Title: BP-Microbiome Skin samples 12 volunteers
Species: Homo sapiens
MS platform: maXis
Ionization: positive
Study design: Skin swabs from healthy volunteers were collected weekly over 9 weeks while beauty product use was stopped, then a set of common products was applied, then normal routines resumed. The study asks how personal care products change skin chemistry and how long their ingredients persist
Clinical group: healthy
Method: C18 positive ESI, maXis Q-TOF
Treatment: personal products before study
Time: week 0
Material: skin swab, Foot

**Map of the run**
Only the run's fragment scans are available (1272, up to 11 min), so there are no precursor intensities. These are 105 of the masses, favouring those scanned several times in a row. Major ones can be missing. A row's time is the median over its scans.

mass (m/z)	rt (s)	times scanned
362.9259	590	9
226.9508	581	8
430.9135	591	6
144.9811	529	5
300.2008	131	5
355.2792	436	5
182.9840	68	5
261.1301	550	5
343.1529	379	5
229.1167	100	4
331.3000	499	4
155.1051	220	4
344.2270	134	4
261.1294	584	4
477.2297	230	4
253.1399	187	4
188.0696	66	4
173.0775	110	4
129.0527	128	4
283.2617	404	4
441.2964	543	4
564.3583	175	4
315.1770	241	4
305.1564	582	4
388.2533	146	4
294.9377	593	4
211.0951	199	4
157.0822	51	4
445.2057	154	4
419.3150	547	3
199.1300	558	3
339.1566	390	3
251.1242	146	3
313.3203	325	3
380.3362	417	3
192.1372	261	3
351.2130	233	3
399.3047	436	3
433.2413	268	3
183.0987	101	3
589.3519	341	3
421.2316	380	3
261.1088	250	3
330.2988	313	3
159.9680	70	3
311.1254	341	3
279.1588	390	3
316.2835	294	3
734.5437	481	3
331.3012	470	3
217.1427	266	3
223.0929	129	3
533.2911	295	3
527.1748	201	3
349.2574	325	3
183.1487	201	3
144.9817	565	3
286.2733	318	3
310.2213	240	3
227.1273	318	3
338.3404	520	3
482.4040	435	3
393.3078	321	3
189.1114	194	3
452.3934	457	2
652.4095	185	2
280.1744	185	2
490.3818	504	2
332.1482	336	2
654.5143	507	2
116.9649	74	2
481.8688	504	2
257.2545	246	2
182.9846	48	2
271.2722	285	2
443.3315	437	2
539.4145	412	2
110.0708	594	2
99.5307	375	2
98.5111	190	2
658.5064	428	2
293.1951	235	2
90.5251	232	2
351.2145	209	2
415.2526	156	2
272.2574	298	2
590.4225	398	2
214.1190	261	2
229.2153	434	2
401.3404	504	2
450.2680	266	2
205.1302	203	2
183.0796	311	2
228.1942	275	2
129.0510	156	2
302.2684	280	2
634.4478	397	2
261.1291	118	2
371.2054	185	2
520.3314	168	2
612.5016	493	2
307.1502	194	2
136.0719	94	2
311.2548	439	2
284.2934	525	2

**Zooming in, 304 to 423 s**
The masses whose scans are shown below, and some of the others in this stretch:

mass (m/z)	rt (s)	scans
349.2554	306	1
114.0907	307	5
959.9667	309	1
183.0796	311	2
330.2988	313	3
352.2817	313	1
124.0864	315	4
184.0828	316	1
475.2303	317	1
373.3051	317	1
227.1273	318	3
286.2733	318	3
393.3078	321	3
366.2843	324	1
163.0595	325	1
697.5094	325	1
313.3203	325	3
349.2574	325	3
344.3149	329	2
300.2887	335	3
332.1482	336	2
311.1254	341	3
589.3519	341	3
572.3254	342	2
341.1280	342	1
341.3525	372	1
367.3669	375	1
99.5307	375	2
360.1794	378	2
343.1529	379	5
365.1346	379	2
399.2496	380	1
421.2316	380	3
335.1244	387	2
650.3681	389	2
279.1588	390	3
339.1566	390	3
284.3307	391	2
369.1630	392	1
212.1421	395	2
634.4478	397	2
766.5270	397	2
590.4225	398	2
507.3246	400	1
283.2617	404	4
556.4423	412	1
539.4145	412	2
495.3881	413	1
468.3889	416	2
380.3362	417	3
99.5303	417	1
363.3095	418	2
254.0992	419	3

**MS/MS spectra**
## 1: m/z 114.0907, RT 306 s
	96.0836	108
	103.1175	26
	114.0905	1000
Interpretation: The ion is C6H12NO+. A better scan would help confirm this.

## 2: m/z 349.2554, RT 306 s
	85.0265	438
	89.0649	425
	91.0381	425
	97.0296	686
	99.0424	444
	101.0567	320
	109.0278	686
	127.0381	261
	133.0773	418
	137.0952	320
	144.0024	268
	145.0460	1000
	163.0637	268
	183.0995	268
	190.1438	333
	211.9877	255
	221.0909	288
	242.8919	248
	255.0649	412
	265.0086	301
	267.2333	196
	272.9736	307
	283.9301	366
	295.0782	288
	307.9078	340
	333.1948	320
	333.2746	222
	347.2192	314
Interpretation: By mass alone: 97.0296 C5H5O2+, 91.0381 C3H7O3+. No formula scored well. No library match.

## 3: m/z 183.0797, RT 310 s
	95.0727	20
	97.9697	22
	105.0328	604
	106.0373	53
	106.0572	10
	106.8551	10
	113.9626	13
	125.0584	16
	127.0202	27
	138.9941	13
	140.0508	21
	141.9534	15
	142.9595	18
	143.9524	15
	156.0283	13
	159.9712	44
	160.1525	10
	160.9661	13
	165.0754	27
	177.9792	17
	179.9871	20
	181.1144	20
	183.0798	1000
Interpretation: C13H10O, seen as [M+H]+; assigned to Benzophenone, O=C(c1ccccc1)c1ccccc1. (p = 0.90). Likely class: Benzene and substituted derivatives.
Ranked candidates for C13H10O [M+H]+:
  Benzophenone, O=C(c1ccccc1)c1ccccc1, p=0.90
  something else, p=0.10

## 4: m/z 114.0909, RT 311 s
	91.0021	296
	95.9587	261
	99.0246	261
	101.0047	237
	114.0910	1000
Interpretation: The ion is C6H12NO+. A better scan would help confirm this.

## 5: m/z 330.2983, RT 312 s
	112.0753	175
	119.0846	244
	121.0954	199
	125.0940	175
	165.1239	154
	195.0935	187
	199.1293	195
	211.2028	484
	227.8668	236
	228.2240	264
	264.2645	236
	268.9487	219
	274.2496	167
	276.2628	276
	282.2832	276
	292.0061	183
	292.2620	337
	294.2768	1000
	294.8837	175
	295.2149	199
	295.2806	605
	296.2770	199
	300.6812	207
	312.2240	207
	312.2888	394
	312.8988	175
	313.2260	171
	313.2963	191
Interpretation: Precursor loses H2O to 312.2888, 2 H2O to 294.2768. Ion formula probably C19H40NO3+. A better scan would help confirm this. Some main peaks are unassigned, so the spectrum may be mixed.

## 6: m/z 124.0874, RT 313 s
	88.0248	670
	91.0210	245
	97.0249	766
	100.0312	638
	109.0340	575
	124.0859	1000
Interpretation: Ion formula probably C6H10N3+. A better scan would help confirm this.

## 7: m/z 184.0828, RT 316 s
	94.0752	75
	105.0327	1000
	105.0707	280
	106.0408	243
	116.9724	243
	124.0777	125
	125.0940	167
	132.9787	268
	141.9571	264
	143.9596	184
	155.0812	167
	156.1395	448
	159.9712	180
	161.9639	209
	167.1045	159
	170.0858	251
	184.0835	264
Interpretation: No formula scored well. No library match.

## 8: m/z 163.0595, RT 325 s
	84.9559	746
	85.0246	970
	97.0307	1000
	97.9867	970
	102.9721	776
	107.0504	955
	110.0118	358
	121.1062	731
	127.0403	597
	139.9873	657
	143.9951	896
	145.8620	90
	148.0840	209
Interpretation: Ion formula probably C6H11O5+. May be an in-source fragment. Some main peaks are unassigned, so the spectrum may be mixed.

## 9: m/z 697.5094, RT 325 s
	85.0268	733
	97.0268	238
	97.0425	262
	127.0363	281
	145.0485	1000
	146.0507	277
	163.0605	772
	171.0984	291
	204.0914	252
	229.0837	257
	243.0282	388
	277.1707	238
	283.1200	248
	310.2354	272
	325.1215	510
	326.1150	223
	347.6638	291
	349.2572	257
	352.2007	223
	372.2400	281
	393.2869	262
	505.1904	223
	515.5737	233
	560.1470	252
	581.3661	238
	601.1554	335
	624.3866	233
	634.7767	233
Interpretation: Ion formula probably C36H73O12+. Another ion of the same compound would help confirm this. Some main peaks are unassigned, so the spectrum may be mixed.

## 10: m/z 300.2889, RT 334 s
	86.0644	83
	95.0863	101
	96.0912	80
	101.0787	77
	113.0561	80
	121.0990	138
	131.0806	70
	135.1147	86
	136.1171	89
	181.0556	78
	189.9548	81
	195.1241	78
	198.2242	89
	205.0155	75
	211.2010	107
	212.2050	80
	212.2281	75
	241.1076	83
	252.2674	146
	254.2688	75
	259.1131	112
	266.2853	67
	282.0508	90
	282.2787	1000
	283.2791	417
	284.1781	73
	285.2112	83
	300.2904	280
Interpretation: The ion is C18H38NO2+. (p = 1.00)

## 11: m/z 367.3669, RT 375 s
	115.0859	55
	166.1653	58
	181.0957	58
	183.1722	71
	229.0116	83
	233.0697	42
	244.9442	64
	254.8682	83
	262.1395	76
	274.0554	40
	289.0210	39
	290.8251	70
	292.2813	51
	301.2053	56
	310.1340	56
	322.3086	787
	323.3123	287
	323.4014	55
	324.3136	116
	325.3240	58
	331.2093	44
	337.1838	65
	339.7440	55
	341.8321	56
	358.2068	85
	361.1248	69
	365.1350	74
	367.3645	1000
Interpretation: Precursor loses C2H7N to 322.3086. By mass alone: 115.0859 C5H11N2O+. No formula scored well. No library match.

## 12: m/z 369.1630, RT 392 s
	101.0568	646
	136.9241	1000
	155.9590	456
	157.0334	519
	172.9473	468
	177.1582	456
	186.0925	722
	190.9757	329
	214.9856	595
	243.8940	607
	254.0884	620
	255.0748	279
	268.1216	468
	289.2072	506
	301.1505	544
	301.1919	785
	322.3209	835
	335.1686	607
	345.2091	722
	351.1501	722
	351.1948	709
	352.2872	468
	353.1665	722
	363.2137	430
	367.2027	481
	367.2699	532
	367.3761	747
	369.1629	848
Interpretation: Precursor loses H2O to 351.1501, SO3 to 289.2072. No formula scored well. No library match.

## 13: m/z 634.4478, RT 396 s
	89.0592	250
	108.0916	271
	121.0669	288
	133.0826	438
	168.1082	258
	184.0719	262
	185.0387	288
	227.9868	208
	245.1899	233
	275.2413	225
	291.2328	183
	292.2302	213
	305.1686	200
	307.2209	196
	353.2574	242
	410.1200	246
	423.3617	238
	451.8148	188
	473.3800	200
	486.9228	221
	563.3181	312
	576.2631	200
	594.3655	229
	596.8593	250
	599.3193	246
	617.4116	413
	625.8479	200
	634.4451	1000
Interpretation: Fragments are those of a phosphatidylcholine. Mass fits PC 25:1, C33H64NO8P, as [M+H]+.

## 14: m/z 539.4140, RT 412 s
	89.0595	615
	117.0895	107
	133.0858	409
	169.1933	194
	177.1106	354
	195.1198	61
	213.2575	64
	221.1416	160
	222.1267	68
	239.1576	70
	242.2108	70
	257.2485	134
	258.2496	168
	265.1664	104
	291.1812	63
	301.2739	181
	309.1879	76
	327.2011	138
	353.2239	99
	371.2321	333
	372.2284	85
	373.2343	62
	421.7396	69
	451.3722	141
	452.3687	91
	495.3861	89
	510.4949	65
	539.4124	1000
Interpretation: Ion C28H59O9+, likely [M+H]+ of C28H58O9; structure open. (p = 0.92). Likely class: Organooxygen compounds.
Ranked candidates for C28H58O9 [M+H]+:
  Octaethylene glycol monododecyl ether, CCCCCCCCCCCCOCCOCCOCCOCCOCCOCCOCCOCCO, p=0.50
  something else, p=0.50

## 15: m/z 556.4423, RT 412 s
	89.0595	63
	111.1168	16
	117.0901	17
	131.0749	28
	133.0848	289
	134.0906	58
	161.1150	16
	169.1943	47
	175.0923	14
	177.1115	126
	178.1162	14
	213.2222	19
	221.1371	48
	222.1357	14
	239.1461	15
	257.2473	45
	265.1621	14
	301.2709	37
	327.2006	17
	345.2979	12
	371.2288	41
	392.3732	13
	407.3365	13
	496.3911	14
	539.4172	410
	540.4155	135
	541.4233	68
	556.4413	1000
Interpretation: Elutes with scan 14, and the two masses fit one molecule, C28H58O9, as [M+H]+ there and [M+NH4]+ here. Precursor loses NH3 to 539.4172. Tentatively Octaethylene glycol monododecyl ether, CCCCCCCCCCCCOCCOCCOCCOCCOCCOCCOCCOCCO or a related isomer (C28H58O9, [M+NH4]+). (p = 0.61)

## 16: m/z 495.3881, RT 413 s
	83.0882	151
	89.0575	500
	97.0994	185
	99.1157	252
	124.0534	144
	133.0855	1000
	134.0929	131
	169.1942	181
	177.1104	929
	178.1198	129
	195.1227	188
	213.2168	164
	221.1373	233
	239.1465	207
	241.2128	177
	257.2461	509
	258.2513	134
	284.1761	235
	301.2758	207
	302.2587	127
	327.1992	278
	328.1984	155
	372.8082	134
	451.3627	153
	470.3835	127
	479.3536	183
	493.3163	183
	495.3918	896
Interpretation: Ion C26H55O8+, likely [M+H]+ of C26H54O8; structure open. (p = 0.92). Likely class: Organooxygen compounds.
Ranked candidates for C26H54O8 [M+H]+:
  Dodecylheptaglycol, CCCCCCCCCCCCOCCOCCOCCOCCOCCOCCOCCO, p=0.48
  something else, p=0.52

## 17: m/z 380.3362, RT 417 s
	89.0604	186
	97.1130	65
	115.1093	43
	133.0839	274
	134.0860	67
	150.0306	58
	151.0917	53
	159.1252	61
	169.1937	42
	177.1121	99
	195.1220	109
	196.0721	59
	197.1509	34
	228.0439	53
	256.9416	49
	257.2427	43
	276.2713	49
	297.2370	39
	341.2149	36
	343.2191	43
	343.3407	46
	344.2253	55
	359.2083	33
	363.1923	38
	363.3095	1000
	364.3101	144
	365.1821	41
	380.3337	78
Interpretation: Precursor loses NH3 to 363.3095. Tentatively 3,6,9,12-Tetraoxatetracosan-1-ol, CCCCCCCCCCCCOCCOCCOCCOCCO or a related isomer (C20H42O5, [M+NH4]+). A better scan would help confirm this. (p = 0.56)

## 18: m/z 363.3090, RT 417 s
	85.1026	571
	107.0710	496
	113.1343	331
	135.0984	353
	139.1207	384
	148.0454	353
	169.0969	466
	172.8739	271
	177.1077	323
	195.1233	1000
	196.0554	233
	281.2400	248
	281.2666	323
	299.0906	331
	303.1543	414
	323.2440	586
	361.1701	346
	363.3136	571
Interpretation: Comes out with scan 17, and together they fit one molecule, C20H42O5, as [M+NH4]+ there and [M+H]+ here. So this ion is probably C20H43O5+.

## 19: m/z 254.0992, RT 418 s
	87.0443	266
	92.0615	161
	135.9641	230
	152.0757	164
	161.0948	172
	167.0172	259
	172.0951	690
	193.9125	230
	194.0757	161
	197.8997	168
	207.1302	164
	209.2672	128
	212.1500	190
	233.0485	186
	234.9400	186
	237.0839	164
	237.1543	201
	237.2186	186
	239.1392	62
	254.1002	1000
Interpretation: [M+Na]+ of C10H17NO5; best candidate, uncertain: 2-[acetyl(2-acetyloxyethyl)amino]ethyl acetate, CC(=O)OCCN(CCOC(C)=O)C(C)=O.

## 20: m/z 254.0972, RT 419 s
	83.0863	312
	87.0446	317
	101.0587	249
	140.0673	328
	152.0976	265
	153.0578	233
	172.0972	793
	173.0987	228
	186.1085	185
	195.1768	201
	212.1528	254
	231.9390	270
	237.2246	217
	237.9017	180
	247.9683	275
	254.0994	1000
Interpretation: By mass alone: 87.0446 C4H7O2+, 83.0863 C6H11+. No formula scored well. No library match.

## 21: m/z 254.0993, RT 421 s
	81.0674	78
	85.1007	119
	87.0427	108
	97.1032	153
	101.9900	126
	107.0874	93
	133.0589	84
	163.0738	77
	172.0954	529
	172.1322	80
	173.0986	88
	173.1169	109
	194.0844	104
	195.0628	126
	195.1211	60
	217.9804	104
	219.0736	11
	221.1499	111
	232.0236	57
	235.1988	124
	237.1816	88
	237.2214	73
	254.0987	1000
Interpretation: Ion formula probably C10H17NNaO5+. A better scan would help confirm this.

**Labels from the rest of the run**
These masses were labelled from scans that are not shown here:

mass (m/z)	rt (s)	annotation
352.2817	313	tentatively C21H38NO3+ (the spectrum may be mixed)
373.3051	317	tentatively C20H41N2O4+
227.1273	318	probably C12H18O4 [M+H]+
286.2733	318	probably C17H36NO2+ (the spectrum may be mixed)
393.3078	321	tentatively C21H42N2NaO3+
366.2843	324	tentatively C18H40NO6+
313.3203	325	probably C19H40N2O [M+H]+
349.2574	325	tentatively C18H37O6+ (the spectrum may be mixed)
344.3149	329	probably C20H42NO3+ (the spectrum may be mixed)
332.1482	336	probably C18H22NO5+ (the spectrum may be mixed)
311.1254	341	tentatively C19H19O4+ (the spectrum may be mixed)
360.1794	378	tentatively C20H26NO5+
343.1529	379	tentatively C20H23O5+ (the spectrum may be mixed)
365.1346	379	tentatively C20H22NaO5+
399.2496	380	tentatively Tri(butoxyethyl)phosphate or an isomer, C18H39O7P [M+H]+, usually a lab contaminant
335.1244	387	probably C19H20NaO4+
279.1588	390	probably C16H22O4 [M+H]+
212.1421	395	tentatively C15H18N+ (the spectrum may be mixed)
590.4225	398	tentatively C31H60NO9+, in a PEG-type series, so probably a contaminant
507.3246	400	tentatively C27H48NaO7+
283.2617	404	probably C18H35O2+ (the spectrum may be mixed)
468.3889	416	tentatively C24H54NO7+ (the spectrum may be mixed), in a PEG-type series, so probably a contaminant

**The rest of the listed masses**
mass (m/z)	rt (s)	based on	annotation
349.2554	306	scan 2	unassigned
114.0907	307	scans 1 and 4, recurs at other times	probably C6H12NO+ (perhaps background, or a peak's tail)
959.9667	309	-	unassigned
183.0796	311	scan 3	Benzophenone, C13H10O [M+H]+, usually a lab contaminant
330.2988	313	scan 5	tentatively C19H40NO3+ (the spectrum may be mixed)
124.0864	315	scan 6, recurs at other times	tentatively C6H10N3+ (perhaps background, or a peak's tail)
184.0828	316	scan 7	unassigned
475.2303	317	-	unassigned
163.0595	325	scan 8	tentatively C6H11O5+ (the spectrum may be mixed)
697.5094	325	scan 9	tentatively C36H73O12+ (the spectrum may be mixed)
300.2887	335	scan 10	C18H38NO2+
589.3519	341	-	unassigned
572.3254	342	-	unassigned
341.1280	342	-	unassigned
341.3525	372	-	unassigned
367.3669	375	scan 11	unassigned
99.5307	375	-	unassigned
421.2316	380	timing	probably [M+Na]+ of the molecule that gives 399.2496 (tentatively Tri(butoxyethyl)phosphate or an isomer), usually a lab contaminant
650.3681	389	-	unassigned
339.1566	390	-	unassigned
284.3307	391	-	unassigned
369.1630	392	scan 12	unassigned
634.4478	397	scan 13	PC 25:1, C33H64NO8P [M+H]+, though it lies in a PEG-type series
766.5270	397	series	likely a PEG-type polymer or detergent, in a series 44.026 Da apart in neutral mass
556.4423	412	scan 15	tentatively Octaethylene glycol monododecyl ether or an isomer, C28H58O9 [M+NH4]+, usually a lab contaminant
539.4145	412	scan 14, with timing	probably [M+H]+ of the molecule that gives 556.4423 (tentatively Octaethylene glycol monododecyl ether or an isomer), usually a lab contaminant
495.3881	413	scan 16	probably C26H54O8 [M+H]+
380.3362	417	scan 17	tentatively 3,6,9,12-Tetraoxatetracosan-1-ol or an isomer, C20H42O5 [M+NH4]+, usually a lab contaminant
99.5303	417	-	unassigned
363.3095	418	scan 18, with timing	probably [M+H]+ of the molecule that gives 380.3362 (tentatively 3,6,9,12-Tetraoxatetracosan-1-ol or an isomer), usually a lab contaminant
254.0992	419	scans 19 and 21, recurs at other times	tentatively 2-[acetyl(2-acetyloxyethyl)amino]ethyl acetate, C10H17NO5 [M+Na]+, usually a lab contaminant (perhaps background, or a peak's tail)

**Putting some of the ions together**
- At 380 s, 2 masses probably come from one molecule, tentatively Tri(butoxyethyl)phosphate or an isomer (C18H39O7P), usually a lab contaminant: 399.2496 [M+H]+ and 421.2316 [M+Na]+.
- At 412 s, 2 masses probably come from one molecule, tentatively Octaethylene glycol monododecyl ether or an isomer (C28H58O9), usually a lab contaminant: 556.4423 [M+NH4]+ and 539.4145 [M+H]+.
- At 417 s, 2 masses probably come from one molecule, tentatively 3,6,9,12-Tetraoxatetracosan-1-ol or an isomer (C20H42O5), usually a lab contaminant: 380.3362 [M+NH4]+ and 363.3095 [M+H]+.